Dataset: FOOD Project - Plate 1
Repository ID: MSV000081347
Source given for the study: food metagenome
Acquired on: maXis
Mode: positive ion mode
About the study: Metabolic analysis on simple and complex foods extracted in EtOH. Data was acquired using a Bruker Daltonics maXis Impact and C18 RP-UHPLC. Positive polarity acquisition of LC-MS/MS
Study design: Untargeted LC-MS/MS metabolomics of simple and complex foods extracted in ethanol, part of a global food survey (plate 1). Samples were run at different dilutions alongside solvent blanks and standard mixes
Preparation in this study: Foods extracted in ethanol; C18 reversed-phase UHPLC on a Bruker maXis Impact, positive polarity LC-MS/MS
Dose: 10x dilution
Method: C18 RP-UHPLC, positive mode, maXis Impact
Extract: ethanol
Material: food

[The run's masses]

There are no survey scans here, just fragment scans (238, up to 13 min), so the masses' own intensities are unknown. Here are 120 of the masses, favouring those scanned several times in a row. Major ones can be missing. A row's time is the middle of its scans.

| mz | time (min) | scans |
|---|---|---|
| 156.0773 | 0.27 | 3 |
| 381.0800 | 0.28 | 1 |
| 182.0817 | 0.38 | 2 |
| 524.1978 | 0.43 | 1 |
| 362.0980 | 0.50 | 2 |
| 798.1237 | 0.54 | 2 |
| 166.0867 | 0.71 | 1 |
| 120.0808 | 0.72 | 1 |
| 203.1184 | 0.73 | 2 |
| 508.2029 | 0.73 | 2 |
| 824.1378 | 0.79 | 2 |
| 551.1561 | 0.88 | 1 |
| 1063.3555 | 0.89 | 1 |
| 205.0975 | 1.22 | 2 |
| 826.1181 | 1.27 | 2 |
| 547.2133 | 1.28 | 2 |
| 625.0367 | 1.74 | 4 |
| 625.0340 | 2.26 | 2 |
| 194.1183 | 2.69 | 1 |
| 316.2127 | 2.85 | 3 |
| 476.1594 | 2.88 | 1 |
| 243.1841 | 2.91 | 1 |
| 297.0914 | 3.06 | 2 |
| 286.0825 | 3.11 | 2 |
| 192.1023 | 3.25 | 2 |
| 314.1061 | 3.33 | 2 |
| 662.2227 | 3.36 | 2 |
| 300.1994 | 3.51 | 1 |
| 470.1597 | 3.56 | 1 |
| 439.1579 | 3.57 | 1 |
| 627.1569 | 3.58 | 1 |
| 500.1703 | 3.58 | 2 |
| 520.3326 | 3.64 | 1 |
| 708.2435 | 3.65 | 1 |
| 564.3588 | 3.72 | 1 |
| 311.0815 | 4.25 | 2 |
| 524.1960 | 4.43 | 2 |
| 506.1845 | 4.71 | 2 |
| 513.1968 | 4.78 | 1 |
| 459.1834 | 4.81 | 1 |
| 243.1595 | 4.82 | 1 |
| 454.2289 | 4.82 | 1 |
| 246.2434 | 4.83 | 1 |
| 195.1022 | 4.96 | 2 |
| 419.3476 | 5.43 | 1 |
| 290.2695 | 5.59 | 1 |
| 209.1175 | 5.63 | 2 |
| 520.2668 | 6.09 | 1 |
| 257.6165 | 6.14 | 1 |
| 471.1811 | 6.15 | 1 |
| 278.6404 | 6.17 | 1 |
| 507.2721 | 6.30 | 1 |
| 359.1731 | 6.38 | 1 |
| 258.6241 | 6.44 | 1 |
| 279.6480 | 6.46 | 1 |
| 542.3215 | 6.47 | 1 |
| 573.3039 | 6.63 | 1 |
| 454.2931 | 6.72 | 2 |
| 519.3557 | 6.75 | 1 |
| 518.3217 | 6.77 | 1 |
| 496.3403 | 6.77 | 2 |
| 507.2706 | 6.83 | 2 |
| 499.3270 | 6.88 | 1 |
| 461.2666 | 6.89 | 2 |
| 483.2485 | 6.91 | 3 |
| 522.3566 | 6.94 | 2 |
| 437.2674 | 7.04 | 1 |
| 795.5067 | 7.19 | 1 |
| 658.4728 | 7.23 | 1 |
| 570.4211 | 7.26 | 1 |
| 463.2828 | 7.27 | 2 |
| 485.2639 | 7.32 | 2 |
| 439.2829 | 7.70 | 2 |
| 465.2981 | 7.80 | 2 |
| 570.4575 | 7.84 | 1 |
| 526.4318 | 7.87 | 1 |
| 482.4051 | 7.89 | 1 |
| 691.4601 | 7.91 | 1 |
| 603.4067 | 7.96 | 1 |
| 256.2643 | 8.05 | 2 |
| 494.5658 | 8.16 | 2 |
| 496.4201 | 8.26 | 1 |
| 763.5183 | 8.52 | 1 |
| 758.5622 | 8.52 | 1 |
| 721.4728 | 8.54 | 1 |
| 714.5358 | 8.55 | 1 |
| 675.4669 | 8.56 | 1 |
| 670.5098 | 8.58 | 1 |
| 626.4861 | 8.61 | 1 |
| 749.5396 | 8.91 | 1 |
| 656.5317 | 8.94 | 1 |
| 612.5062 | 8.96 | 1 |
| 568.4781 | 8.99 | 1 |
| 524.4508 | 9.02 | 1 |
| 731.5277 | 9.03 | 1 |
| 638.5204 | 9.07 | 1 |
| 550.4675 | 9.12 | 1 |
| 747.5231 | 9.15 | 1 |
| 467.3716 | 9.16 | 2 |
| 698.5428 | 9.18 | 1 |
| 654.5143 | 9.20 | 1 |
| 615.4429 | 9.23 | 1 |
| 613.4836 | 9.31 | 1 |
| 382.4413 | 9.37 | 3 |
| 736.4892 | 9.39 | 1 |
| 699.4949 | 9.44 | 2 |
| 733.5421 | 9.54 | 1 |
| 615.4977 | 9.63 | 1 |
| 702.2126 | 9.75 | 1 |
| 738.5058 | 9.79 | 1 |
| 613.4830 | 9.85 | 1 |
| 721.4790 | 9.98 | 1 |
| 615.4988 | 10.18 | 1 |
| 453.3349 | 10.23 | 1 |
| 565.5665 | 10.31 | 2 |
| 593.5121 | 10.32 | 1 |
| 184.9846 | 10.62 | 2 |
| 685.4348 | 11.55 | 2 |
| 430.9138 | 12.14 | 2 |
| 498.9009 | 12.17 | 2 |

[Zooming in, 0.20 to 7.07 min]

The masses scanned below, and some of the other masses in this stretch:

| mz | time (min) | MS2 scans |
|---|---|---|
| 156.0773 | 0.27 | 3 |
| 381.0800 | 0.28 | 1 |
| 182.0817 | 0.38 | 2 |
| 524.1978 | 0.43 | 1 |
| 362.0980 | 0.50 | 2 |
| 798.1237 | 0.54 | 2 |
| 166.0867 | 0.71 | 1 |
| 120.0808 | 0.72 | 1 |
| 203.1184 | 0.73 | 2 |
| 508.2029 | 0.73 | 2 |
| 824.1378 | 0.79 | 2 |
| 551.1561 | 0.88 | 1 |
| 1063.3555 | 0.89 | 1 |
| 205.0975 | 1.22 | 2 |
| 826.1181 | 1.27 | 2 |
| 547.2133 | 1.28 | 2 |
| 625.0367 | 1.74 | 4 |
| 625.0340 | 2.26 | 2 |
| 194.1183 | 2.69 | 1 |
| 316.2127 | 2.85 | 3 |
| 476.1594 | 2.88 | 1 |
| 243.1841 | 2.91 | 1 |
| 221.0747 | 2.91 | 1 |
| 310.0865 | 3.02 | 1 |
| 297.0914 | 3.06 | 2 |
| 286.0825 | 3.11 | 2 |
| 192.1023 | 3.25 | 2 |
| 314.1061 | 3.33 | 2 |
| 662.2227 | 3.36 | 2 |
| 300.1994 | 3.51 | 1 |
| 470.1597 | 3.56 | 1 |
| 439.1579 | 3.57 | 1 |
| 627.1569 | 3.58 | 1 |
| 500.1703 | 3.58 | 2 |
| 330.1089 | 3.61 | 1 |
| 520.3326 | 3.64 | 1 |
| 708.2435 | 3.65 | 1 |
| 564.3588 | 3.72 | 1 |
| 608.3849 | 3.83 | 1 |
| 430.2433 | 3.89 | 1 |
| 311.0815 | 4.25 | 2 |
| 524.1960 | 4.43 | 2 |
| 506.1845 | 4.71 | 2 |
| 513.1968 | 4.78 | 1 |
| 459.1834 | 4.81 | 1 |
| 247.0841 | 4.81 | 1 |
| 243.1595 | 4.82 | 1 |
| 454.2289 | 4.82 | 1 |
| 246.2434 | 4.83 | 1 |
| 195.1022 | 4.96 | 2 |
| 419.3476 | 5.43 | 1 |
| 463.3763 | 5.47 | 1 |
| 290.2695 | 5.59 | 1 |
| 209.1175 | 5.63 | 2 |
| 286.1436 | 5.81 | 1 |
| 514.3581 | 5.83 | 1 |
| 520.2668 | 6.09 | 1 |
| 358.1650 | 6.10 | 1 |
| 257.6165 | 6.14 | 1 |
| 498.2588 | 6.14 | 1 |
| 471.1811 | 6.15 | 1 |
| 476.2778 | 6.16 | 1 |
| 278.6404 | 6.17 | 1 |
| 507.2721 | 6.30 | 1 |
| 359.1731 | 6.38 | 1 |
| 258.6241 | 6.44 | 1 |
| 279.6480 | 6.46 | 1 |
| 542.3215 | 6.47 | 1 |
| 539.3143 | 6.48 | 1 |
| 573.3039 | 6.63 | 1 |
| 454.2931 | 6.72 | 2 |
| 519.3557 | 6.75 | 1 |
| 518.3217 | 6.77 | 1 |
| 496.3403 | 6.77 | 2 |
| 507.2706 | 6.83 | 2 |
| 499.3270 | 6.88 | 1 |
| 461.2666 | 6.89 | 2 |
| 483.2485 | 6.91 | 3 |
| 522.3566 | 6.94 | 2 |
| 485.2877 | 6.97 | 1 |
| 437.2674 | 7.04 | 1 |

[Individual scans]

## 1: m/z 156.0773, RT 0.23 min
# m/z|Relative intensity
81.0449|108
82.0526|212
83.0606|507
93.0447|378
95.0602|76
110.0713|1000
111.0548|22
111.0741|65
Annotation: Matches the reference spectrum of histidine. Formula C6H9N3O2, ion [M+H]+, structure NC(Cc1cnc[nH]1)C(=O)O.
Assigned peaks: 81.0449 C4H5N2+ (*Cc1cnc[nH]1); 83.0606 C4H7N2+ (*Cc1cnc[nH]1); 93.0447 C5H5N2+ (loss of CH5NO2); 95.0602 C5H7N2+ (loss of CH3NO2); 110.0713 C5H8N3+ histidine immonium; 111.0548 C5H7N2O+ (loss of CH3NO)

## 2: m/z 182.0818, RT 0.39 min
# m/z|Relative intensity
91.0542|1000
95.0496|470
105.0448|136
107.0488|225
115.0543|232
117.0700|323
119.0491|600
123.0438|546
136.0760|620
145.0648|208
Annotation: Level 3: C9H11NO3 | [M+H]+ | Tyrosine or isomer | NC(Cc1ccc(O)cc1)C(=O)O.
Assigned peaks: 91.0542 C7H7+ (loss of C2H5NO3); 95.0496 C6H7O+ (loss of C3H5NO2); 107.0488 C7H7O+ (loss of C2H5NO2); 119.0491 C8H7O+ (loss of CH5NO2); 123.0438 C7H7O2+ (loss of C2H5NO); 136.0760 C8H10NO+ (loss of CH2O2)

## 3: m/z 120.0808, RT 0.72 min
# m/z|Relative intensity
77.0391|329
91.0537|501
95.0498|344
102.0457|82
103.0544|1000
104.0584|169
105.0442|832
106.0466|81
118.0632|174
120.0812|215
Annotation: The ion is C8H10N+. May be an in-source fragment.
Assigned peaks: 77.0391 C6H5+ (loss of C2H5N); 91.0537 C7H7+ (loss of CH3N); 103.0544 C8H7+ (loss of NH3); 120.0812 C8H10N+ (precursor)

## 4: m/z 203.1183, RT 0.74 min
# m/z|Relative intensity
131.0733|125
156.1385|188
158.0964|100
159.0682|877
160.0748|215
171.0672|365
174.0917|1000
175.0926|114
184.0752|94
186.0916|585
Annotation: The ion is C12H15N2O+.
Assigned peaks: 131.0733 C9H9N+•; 158.0964 C11H12N+ (loss of CH3NO); 159.0682 C10H9NO+•; 160.0748 C10H10NO+ (loss of C2H5N); 171.0672 C11H9NO+•; 174.0917 C11H12NO+ (loss of CH3N); 186.0916 C12H12NO+ (loss of NH3)

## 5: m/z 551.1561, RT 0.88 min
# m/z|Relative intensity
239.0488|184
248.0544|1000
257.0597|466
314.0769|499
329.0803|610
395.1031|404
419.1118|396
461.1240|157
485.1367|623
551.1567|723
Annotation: Mass differences fit C5H8O4 to 419.1118. No formula scored well. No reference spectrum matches.

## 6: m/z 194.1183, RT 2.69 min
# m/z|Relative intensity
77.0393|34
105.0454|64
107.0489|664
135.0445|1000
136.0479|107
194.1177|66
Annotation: The ion is C11H16NO2+.
Structure candidates, most likely first: (4-carboxyphenyl)methyl-trimethylazanium, C[N+](C)(C)Cc1ccc(C(=O)O)cc1 as [M]+: 14%; 2-phenyl-2-(trimethylazaniumyl)acetate, C[N+](C)(C)C(C(=O)[O-])c1ccccc1 as [M+H]+: 3%; C[N+](C)(C)CC(=O)c1ccc(O)cc1 as [M]+ (in silico): 3%; other: 80%
Assigned peaks: 107.0489 C7H7O+ (loss of C4H9NO); 135.0445 C8H7O2+ (loss of C3H9N); 194.1177 C11H16NO2+ (precursor)

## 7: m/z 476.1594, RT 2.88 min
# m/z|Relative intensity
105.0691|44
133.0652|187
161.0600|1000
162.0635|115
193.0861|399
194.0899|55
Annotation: Best ion formula, uncertain: C20H30NO10S+.
Assigned peaks: 105.0691 C8H9+; 133.0652 C9H9O+; 161.0600 C10H9O2+; 193.0861 C11H13O3+

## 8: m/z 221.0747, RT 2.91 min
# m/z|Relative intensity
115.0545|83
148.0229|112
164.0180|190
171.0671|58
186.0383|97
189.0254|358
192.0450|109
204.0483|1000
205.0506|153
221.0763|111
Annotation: C11H13N2OS+; most likely C11H12N2OS as [M+H]+. No structure assigned.
Assigned peaks: 115.0545 C9H7+ (loss of C2H6N2OS); 186.0383 C11H8NS+ (loss of H2O + NH3); 189.0254 C10H7NOS+•; 204.0483 C11H10NOS+ (loss of NH3); 221.0763 C11H13N2OS+ (precursor)

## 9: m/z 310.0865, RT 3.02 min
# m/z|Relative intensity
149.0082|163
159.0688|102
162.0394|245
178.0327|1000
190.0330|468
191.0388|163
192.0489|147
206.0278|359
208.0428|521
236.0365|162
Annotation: C13H16N3O4S+; most likely C13H15N3O4S as [M+H]+. No structure assigned.
Assigned peaks: 159.0688 C10H9NO+•; 178.0327 C9H8NOS+ (loss of C4H8N2O3); 190.0330 C10H8NOS+ (loss of C3H8N2O3); 192.0489 C10H10NOS+ (loss of C3H6N2O3); 206.0278 C10H8NO2S+ (loss of C3H8N2O2); 208.0428 C10H10NO2S+ (loss of C3H6N2O2); 236.0365 C11H10NO3S+ (loss of C2H6N2O)

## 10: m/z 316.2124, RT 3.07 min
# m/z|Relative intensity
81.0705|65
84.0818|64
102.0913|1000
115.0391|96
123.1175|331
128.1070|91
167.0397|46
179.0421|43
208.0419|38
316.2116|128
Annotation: C16H30NO5+; most likely C16H29NO5 as [M+H]+. No structure assigned.
Structure candidates for C16H29NO5 [M+H]+, most likely first: COC(=O)CCC(=O)OCCN1C(C)(C)CC(O)CC1(C)C: 11%; CC1(C)CC(OC(=O)CCCC(=O)O)CC(C)(C)N1CCO (in silico): 3%; COC(=O)CCC(=O)OC1CC(C)(C)N(CCO)C(C)(C)C1 (in silico): 3%; other: 83%
Assigned peaks: 81.0705 C6H9+; 84.0818 C5H10N+; 102.0913 C5H12NO+; 115.0391 C5H7O3+; 123.1175 C9H15+ (loss of C7H15NO5); 128.1070 C7H14NO+ (loss of C9H16O4); 316.2116 C16H30NO5+ (precursor)

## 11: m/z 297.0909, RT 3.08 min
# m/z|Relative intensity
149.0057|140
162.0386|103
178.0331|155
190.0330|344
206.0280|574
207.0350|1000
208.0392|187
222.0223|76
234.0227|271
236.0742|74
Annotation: Mass differences fit C3H9NO2 to 206.0280. Formula candidates: C13H17N2O4S+, score 0.85. The first would be C13H16N2O4S as [M+H]+. Assuming C13H17N2O4S+: assigned ions: 236.0742 C12H14NO2S+, 234.0227 C11H8NO3S+, 222.0223 C10H8NO3S+, 206.0280 C10H8NO2S+, 190.0330 C10H8NOS+, 178.0331 C9H8NOS+, 149.0057 C8H5OS+. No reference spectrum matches.

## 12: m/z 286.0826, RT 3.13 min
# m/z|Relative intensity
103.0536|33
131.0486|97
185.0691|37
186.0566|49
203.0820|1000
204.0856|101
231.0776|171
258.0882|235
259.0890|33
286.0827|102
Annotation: Mass differences fit CO to 258.0882. Formula candidates: C14H12N3O4+, score 0.74. The first would be C14H11N3O4 as [M+H]+. Assuming C14H12N3O4+: assigned ions: 258.0882 C13H12N3O3+, 231.0776 C12H11N2O3+, 203.0820 C11H11N2O2+, 131.0486 C9H7O+. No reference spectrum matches.

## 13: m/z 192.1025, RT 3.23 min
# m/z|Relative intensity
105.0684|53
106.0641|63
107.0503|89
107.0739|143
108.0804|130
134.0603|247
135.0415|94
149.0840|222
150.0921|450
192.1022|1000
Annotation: The ion is C11H14NO2+.
Assigned peaks: 106.0641 C7H8N+ (loss of C4H6O2); 107.0503 C7H7O+ (loss of C4H7NO); 107.0739 C7H9N+•; 108.0804 C7H10N+ (loss of C4H4O2); 134.0603 C8H8NO+ (loss of C3H6O); 149.0840 C9H11NO+•; 150.0921 C9H12NO+ (loss of C2H2O); 192.1022 C11H14NO2+ (precursor)

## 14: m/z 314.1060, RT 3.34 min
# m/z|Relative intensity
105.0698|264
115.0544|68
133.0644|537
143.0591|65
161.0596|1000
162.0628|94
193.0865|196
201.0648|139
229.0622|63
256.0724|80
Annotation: The ion is C14H20NO5S+.
Assigned peaks: 105.0698 C8H9+; 115.0544 C9H7+ (loss of C5H13NO5S); 133.0644 C9H9O+ (loss of C5H11NO4S); 161.0596 C10H9O2+ (loss of C4H11NO3S); 193.0865 C11H13O3+ (loss of C3H7NO2S)

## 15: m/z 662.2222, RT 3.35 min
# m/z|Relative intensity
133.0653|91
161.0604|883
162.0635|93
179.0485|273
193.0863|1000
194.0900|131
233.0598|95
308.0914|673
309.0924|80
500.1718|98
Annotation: C27H40N3O14S+; most likely C27H39N3O14S as [M+H]+. No structure assigned.
Structure candidates for C27H39N3O14S [M+H]+, most likely first: COc1cc(C=CCSCC(NC(=O)CCC(N)C(=O)O)C(=O)NCC(=O)O)cc(OC)c1OC1OC(CO)C(O)C(O)C1O (in silico): 21%; other: 79%
Assigned peaks: 133.0653 C9H9O+; 161.0604 C10H9O2+; 193.0863 C11H13O3+

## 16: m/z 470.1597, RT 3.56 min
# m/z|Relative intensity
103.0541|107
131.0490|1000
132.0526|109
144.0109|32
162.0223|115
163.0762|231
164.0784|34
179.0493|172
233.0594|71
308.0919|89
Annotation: C20H28N3O8S+; most likely C20H27N3O8S as [M+H]+. No structure assigned. Class: Carboxylic acids and derivatives.
Structure candidates for C20H27N3O8S [M+H]+, most likely first: COc1cc(C=CCSCC(NC(=O)CCC(N)C(=O)O)C(=O)NCC(=O)O)ccc1O: 23%; COc1cc(C=CCNC(CCC(=O)NC(CS)C(=O)NCC(=O)O)C(=O)O)ccc1O (in silico): 5%; other: 72%
Assigned peaks: 103.0541 C8H7+; 131.0490 C9H7O+; 162.0223 C5H8NO3S+; 163.0762 C10H11O2+

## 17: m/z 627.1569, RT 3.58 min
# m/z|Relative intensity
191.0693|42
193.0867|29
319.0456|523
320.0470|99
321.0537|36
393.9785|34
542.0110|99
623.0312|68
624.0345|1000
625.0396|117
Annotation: The ion is C27H31O17+. Much of the strong signal is not assigned to this ion.

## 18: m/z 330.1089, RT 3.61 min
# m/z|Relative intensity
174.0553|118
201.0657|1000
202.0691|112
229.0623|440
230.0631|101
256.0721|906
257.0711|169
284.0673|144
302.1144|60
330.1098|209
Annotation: C16H16N3O5+; most likely C16H15N3O5 as [M+H]+. No structure assigned.
Structure candidates for C16H15N3O5 [M+H]+, most likely first: Pirolate, CCOC(=O)c1nc2nc3cc(OC)c(OC)cc3cc2c(=O)[nH]1: 47%; CCOC(=O)c1nc2nc3c(OC)cc(OC)cc3cc2c(=O)[nH]1: 4%; other: 49%
Assigned peaks: 174.0553 C10H8NO2+ (loss of C6H8N2O3); 201.0657 C11H9N2O2+ (loss of C5H7NO3); 229.0623 C12H9N2O3+ (loss of C4H7NO2); 256.0721 C13H10N3O3+ (loss of C3H6O2); 284.0673 C14H10N3O4+ (loss of C2H6O); 302.1144 C15H16N3O4+ (loss of CO); 330.1098 C16H16N3O5+ (precursor)

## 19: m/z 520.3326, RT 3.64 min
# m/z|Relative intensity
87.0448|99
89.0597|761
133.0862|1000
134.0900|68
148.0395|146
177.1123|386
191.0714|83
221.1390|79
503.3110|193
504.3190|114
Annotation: Tentative: undecaethylene glycol (C22H46O12, [M+NH4]+), O(CCOCCOCCOCCOCCO)CCOCCOCCOCCOCCOCCO, or a close isomer.
Assigned peaks: 87.0448 C4H7O2+; 89.0597 C4H9O2+; 133.0862 C6H13O3+; 177.1123 C8H17O4+; 221.1390 C10H21O5+

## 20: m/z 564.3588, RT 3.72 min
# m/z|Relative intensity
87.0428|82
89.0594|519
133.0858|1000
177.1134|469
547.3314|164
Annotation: [M+NH4]+ of C24H50O13. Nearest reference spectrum dodecaethylene glycol, OCCOCCOCCOCCOCCOCCOCCOCCOCCOCCOCCOCCO; the fit is partial, so an isomer is as likely.
Assigned peaks: 89.0594 C4H9O2+; 133.0858 C6H13O3+; 177.1134 C8H17O4+; 547.3314 C24H51O13+ (loss of NH3)

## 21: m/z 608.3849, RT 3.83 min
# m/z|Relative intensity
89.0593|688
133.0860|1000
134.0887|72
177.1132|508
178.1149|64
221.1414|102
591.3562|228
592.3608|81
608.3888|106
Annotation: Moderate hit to HO-PEG13-OH, OCCOCCOCCOCCOCCOCCOCCOCCOCCOCCOCCOCCOCCO; C26H54O14 as [M+NH4]+. The formula is firmer than the structure.
Assigned peaks: 89.0593 C4H9O2+; 133.0860 C6H13O3+; 177.1132 C8H17O4+; 221.1414 C13H19NO2+•; 608.3888 C26H58NO14+ (precursor)

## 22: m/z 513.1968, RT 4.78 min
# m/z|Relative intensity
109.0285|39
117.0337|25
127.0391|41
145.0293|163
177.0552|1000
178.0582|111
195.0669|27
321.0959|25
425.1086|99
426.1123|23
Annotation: C24H33O12+; most likely C24H32O12 as [M+H]+. No structure assigned.
Assigned peaks: 127.0391 C6H7O3+; 145.0293 C9H5O2+; 177.0552 C10H9O3+; 425.1086 C19H21O11+ (loss of C5H12O)

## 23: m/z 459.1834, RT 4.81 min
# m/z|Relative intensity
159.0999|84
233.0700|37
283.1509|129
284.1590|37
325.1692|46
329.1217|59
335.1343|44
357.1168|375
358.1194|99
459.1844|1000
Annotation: C19H32NaO11+; most likely C19H32O11 as [M+Na]+. No structure assigned.
Assigned peaks: 283.1509 C13H24NaO5+ (loss of C6H8O6); 335.1343 C14H23O9+ (loss of C5H9NaO2); 459.1844 C19H32NaO11+ (precursor)

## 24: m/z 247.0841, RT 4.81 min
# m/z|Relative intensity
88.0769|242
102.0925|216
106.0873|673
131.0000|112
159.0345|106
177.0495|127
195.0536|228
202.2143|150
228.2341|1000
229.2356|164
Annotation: Fragments with one fitting formula: 106.0873 C4H12NO2+, 102.0925 C5H12NO+. No formula scored well. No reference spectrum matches.

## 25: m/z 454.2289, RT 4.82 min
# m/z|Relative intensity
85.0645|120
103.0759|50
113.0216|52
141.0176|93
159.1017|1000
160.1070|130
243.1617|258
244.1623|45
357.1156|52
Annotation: Elutes with scan 23, and the two masses fit one molecule, C19H32O11, as [M+Na]+ there and [M+NH4]+ here. That would make the ion C19H36NO11+.
Assigned peaks: 85.0645 C5H9O+; 103.0759 C5H11O2+; 141.0176 C6H5O4+; 159.1017 C8H15O3+; 243.1617 C16H21NO+•

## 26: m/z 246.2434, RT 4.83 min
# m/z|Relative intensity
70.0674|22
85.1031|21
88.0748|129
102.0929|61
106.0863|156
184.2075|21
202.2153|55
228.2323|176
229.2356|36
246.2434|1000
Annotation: The ion is C14H32NO2+.
Assigned peaks: 202.2153 C12H28NO+ (loss of C2H4O); 228.2323 C14H30NO+ (loss of H2O); 246.2434 C14H32NO2+ (precursor)

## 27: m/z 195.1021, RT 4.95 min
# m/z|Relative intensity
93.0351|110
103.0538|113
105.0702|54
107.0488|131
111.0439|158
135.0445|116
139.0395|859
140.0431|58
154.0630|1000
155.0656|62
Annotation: The ion is C11H15O3+. Class: Phenols.
Assigned peaks: 103.0538 C8H7+ (loss of C3H8O3); 105.0702 C8H9+ (loss of C3H6O3); 107.0488 C7H7O+ (loss of C4H8O2); 111.0439 C6H7O2+ (loss of C5H8O); 135.0445 C8H7O2+ (loss of C3H8O); 139.0395 C7H7O3+ (loss of C4H8); 154.0630 C8H10O3+•

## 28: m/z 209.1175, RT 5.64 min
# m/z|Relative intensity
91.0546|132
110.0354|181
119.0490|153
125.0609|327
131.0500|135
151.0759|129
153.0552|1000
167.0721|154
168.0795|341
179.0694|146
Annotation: The ion is C12H17O3+.
Assigned peaks: 91.0546 C7H7+ (loss of C5H10O3); 110.0354 C6H6O2+•; 119.0490 C8H7O+ (loss of C4H10O2); 125.0609 C7H9O2+ (loss of C5H8O); 131.0500 C9H7O+; 151.0759 C9H11O2+ (loss of C3H6O); 153.0552 C8H9O3+ (loss of C4H8); 179.0694 C10H11O3+ (loss of C2H6)

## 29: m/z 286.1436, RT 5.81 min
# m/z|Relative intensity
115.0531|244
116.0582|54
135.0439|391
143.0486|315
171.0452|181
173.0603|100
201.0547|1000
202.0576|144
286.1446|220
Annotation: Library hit: Piperine; C17H19NO3; [M+H]+; O=C(C=CC=Cc1ccc2c(c1)OCO2)N1CCCCC1.
Assigned peaks: 135.0439 C8H7O2+ (loss of C9H13NO); 143.0486 C10H7O+ (loss of C7H13NO2); 171.0452 C11H7O2+ (loss of C6H13NO); 173.0603 C11H9O2+ (*C=CC=Cc1ccc2c(c1)OCO2); 201.0547 C12H9O3+ (*C(=O)C=CC=Cc1ccc2c(c1)OCO2); 286.1446 C17H20NO3+ (precursor)

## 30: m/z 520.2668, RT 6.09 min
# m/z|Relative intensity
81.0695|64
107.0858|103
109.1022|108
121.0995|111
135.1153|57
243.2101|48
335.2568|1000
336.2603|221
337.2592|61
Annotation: The ion is C24H43NO9P+.
Assigned peaks: 81.0695 C6H9+; 107.0858 C8H11+; 109.1022 C8H13+; 243.2101 C18H27+; 335.2568 C21H35O3+ (loss of C3H8NO6P)

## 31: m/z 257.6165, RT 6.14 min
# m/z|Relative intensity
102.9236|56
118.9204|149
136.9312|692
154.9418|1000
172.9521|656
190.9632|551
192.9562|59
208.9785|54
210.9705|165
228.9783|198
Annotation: Likely inorganic or metal-containing ion.

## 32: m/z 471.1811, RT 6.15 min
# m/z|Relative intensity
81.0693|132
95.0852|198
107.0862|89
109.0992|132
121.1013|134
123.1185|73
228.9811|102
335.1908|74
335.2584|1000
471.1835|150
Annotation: Fragments with one fitting formula: 121.1013 C9H13+, 107.0862 C8H11+, 95.0852 C7H11+, 81.0693 C6H9+. No formula scored well. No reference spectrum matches.

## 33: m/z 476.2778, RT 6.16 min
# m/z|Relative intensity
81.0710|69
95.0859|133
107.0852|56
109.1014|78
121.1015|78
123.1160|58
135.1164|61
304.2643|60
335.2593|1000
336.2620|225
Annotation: Level 3: LPE 18:3 | C23H42NO7P | [M+H]+. Double-bond position and branching are not determined.
Assigned peaks: 81.0710 C6H9+; 95.0859 C7H11+; 107.0852 C8H11+; 109.1014 C8H13+; 121.1015 C9H13+; 123.1160 C9H15+; 135.1164 C10H15+; 304.2643 C20H34NO+ (loss of C3H9O6P); 335.2593 C21H35O3+ (loss of C2H8NO4P)

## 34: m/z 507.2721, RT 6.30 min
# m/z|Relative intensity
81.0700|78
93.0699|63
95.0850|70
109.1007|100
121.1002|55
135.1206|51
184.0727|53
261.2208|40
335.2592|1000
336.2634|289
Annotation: A weak lead: LPG 18:3, C24H43O9P, [M+H]+.
Assigned peaks: 81.0700 C6H9+; 93.0699 C7H9+; 95.0850 C7H11+; 109.1007 C8H13+; 121.1002 C9H13+; 261.2208 C18H29O+; 335.2592 C21H35O3+ (loss of C3H9O6P)

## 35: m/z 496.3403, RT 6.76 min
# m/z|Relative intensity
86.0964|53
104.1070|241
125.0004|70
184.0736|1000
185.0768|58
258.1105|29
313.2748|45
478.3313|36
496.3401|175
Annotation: [M+H]+ of LPC 16:0, C24H50NO7P (rule-based lipid annotation).
Assigned peaks: 86.0964 C5H12N+; 104.1070 C5H14NO+; 125.0004 C2H6O4P+; 184.0736 C5H15NO4P+; 313.2748 C19H37O3+ (loss of C5H14NO4P); 496.3401 C24H51NO7P+ (precursor)

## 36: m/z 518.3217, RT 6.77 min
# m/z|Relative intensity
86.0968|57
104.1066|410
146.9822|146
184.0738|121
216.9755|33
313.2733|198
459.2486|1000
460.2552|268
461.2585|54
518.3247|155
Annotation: Elutes with scan 35, and together they fit one molecule, C24H50NO7P, as [M+H]+ there and [M+Na]+ here. Level 3: C24H50NO7P | [M+Na]+ | LPC 16:0 or isomer. Branching and the place of the chain on the backbone are not determined.
Assigned peaks: 86.0968 C5H12N+; 104.1066 C5H14NO+; 146.9822 C2H5NaO4P+; 313.2733 C19H37O3+; 459.2486 C21H41NaO7P+ (loss of C3H9N); 518.3247 C24H50NNaO7P+ (precursor)

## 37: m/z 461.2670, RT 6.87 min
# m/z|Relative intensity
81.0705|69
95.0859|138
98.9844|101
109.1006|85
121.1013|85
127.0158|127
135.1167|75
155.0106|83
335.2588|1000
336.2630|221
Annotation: C23H42O7P+; most likely C23H41O7P as [M+H]+. No structure assigned.
Structure candidates for C23H41O7P [M+H]+, most likely first: CCC=CCC=CCC=CCCCCCCCC(=O)OCC(O)COP(=O)(O)OCC: 44%; CCC=CCC=CCC=CCCCCCCCC(=O)OC(CO)COP(=O)(O)OCC (in silico): 4%; other: 52%
Assigned peaks: 81.0705 C6H9+; 95.0859 C7H11+; 98.9844 H4O4P+; 109.1006 C8H13+; 121.1013 C9H13+; 127.0158 C2H8O4P+; 135.1167 C10H15+; 155.0106 C3H8O5P+; 335.2588 C21H35O3+ (loss of C2H7O4P)

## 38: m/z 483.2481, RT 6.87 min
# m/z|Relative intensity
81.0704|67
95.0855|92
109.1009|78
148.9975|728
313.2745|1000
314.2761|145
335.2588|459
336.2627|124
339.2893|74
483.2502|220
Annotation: Appears at about the same time as scan 37, and the two masses fit one molecule, C23H41O7P, as [M+H]+ there and [M+Na]+ here. That would make the ion C23H41NaO7P+.
Structure candidates for C23H41O7P [M+Na]+, most likely first: CCC=CCC=CCC=CCCCCCCCC(=O)OCC(O)COP(=O)(O)OCC: 49%; other: 51%
Assigned peaks: 81.0704 C6H9+; 95.0855 C7H11+; 109.1009 C8H13+; 148.9975 C2H7NaO4P+; 313.2745 C19H37O3+ (loss of C4H4NaO4P); 335.2588 C21H35O3+ (loss of C2H6NaO4P); 483.2502 C23H41NaO7P+ (precursor)

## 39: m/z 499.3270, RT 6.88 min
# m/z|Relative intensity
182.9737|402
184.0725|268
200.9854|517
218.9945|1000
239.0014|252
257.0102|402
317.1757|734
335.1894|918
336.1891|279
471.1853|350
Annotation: No formula scored well. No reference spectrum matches.

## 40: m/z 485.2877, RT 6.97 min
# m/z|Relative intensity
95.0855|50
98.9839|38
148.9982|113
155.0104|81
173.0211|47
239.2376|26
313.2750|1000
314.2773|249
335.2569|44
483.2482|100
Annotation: [M+H]+ of LPG 16:0, C22H45O9P; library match, given at the level the spectrum supports.
Assigned peaks: 155.0104 C3H8O5P+; 173.0211 C3H10O6P+; 239.2376 C16H31O+; 313.2750 C19H37O3+ (loss of C3H9O6P)

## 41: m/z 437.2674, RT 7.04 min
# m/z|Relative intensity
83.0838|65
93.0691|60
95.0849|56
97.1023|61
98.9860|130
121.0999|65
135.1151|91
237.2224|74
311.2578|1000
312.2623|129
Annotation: C21H42O7P+; most likely C21H41O7P as [M+H]+. No structure assigned.
Structure candidates for C21H41O7P [M+H]+, most likely first: CCCCCCC=CCCCCCCCC(=O)OCC(O)COP(=O)(O)OCC (in silico): 19%; other: 81%
Assigned peaks: 93.0691 C7H9+; 95.0849 C7H11+; 97.1023 C7H13+; 237.2224 C16H29O+; 311.2578 C19H35O3+ (loss of C2H7O4P)

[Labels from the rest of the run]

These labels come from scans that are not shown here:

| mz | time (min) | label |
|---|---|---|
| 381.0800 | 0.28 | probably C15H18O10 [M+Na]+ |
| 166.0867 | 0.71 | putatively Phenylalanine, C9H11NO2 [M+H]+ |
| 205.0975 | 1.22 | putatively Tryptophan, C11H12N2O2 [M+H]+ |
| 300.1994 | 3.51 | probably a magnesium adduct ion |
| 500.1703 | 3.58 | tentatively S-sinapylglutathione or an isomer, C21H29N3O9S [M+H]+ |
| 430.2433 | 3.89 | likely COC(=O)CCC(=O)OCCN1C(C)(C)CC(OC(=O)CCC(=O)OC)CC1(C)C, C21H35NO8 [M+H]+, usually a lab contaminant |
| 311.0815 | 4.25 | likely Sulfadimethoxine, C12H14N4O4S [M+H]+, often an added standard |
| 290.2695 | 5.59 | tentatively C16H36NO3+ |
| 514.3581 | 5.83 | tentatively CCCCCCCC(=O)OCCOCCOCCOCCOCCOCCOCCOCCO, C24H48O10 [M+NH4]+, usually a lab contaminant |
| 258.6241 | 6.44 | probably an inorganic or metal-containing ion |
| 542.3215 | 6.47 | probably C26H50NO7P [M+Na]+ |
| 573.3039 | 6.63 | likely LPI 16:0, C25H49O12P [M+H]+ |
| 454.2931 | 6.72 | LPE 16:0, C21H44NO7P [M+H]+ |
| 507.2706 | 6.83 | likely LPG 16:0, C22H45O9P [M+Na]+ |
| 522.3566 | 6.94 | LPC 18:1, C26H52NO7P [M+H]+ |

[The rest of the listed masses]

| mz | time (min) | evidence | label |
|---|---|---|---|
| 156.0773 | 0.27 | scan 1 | putatively histidine, C6H9N3O2 [M+H]+ |
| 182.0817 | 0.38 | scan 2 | tentatively Tyrosine or an isomer, C9H11NO3 [M+H]+ |
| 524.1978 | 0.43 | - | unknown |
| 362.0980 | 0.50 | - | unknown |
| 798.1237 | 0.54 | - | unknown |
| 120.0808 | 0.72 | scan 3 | C8H10N+ |
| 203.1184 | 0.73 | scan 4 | C12H15N2O+ |
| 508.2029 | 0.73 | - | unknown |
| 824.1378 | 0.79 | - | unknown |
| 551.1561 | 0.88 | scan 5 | unknown |
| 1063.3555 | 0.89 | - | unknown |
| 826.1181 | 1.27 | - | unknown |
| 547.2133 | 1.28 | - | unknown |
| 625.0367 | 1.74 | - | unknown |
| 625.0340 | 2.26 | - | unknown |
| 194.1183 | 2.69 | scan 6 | C11H16NO2+ |
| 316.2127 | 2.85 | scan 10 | probably C16H29NO5 [M+H]+ |
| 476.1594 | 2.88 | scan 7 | tentatively C20H30NO10S+ |
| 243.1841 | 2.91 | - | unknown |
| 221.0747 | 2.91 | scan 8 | probably C11H12N2OS [M+H]+ |
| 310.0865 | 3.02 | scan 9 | probably C13H15N3O4S [M+H]+ |
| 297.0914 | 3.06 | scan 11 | unknown |
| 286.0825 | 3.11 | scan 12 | unknown |
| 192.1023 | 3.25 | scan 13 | C11H14NO2+ |
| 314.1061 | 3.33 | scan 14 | C14H20NO5S+ |
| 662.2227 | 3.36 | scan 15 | probably C27H39N3O14S [M+H]+ |
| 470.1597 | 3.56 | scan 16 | probably C20H27N3O8S [M+H]+ |
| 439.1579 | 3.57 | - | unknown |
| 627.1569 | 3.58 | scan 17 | probably C27H31O17+ (the spectrum may be mixed) |
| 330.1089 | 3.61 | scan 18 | probably C16H15N3O5 [M+H]+ |
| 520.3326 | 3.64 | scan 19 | tentatively undecaethylene glycol or an isomer, C22H46O12 [M+NH4]+, usually a lab contaminant |
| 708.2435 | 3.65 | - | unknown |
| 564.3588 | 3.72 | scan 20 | tentatively dodecaethylene glycol or an isomer, C24H50O13 [M+NH4]+, usually a lab contaminant |
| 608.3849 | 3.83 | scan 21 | tentatively HO-PEG13-OH or an isomer, C26H54O14 [M+NH4]+, usually a lab contaminant |
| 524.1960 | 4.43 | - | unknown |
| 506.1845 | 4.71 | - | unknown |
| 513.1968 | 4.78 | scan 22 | probably C24H32O12 [M+H]+ |
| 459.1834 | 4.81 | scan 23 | probably C19H32O11 [M+Na]+ |
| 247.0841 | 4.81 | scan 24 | unknown |
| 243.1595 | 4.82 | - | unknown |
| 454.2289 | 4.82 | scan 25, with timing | probably [M+NH4]+ of the molecule that gives 459.1834 (C19H32O11) |
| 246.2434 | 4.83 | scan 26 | C14H32NO2+ |
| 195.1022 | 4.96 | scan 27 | C11H15O3+ |
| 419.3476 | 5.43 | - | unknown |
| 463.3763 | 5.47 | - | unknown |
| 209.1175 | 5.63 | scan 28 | C12H17O3+ |
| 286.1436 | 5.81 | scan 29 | putatively Piperine, C17H19NO3 [M+H]+ |
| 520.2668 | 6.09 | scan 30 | C24H43NO9P+ |
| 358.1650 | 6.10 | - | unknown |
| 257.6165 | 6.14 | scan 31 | probably an inorganic or metal-containing ion |
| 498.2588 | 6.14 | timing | probably [M+Na]+ of the molecule that gives 476.2778 (LPE 18:3) |
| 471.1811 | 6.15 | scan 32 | unknown |
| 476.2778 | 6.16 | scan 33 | LPE 18:3, C23H42NO7P [M+H]+ |
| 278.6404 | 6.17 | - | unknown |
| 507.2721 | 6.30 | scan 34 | tentatively LPG 18:3, C24H43O9P [M+H]+ |
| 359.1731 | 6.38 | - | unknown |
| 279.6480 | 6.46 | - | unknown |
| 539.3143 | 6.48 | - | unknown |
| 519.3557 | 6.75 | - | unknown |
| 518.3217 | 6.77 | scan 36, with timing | probably [M+Na]+ of the molecule that gives 496.3403 (LPC 16:0) |
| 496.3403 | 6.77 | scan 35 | LPC 16:0, C24H50NO7P [M+H]+ |
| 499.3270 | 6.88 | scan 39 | unknown |
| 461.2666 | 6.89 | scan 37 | probably C23H41O7P [M+H]+ |
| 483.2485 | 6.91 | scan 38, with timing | probably [M+Na]+ of the molecule that gives 461.2666 (C23H41O7P) |
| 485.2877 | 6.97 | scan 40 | putatively LPG 16:0, C22H45O9P [M+H]+ |
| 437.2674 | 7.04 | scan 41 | probably C21H41O7P [M+H]+ |

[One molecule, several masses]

- At 4.81 min, 2 masses probably come from one molecule, C19H32O11: 459.1834 [M+Na]+ and 454.2289 [M+NH4]+.
- At 6.16 min, 2 masses probably come from one molecule, LPE 18:3 (C23H42NO7P): 476.2778 [M+H]+ and 498.2588 [M+Na]+.
- At 6.77 min, 2 masses probably come from one molecule, LPC 16:0 (C24H50NO7P): 496.3403 [M+H]+ and 518.3217 [M+Na]+.
- At 6.89 min, 2 masses probably come from one molecule, C23H41O7P: 461.2666 [M+H]+ and 483.2485 [M+Na]+.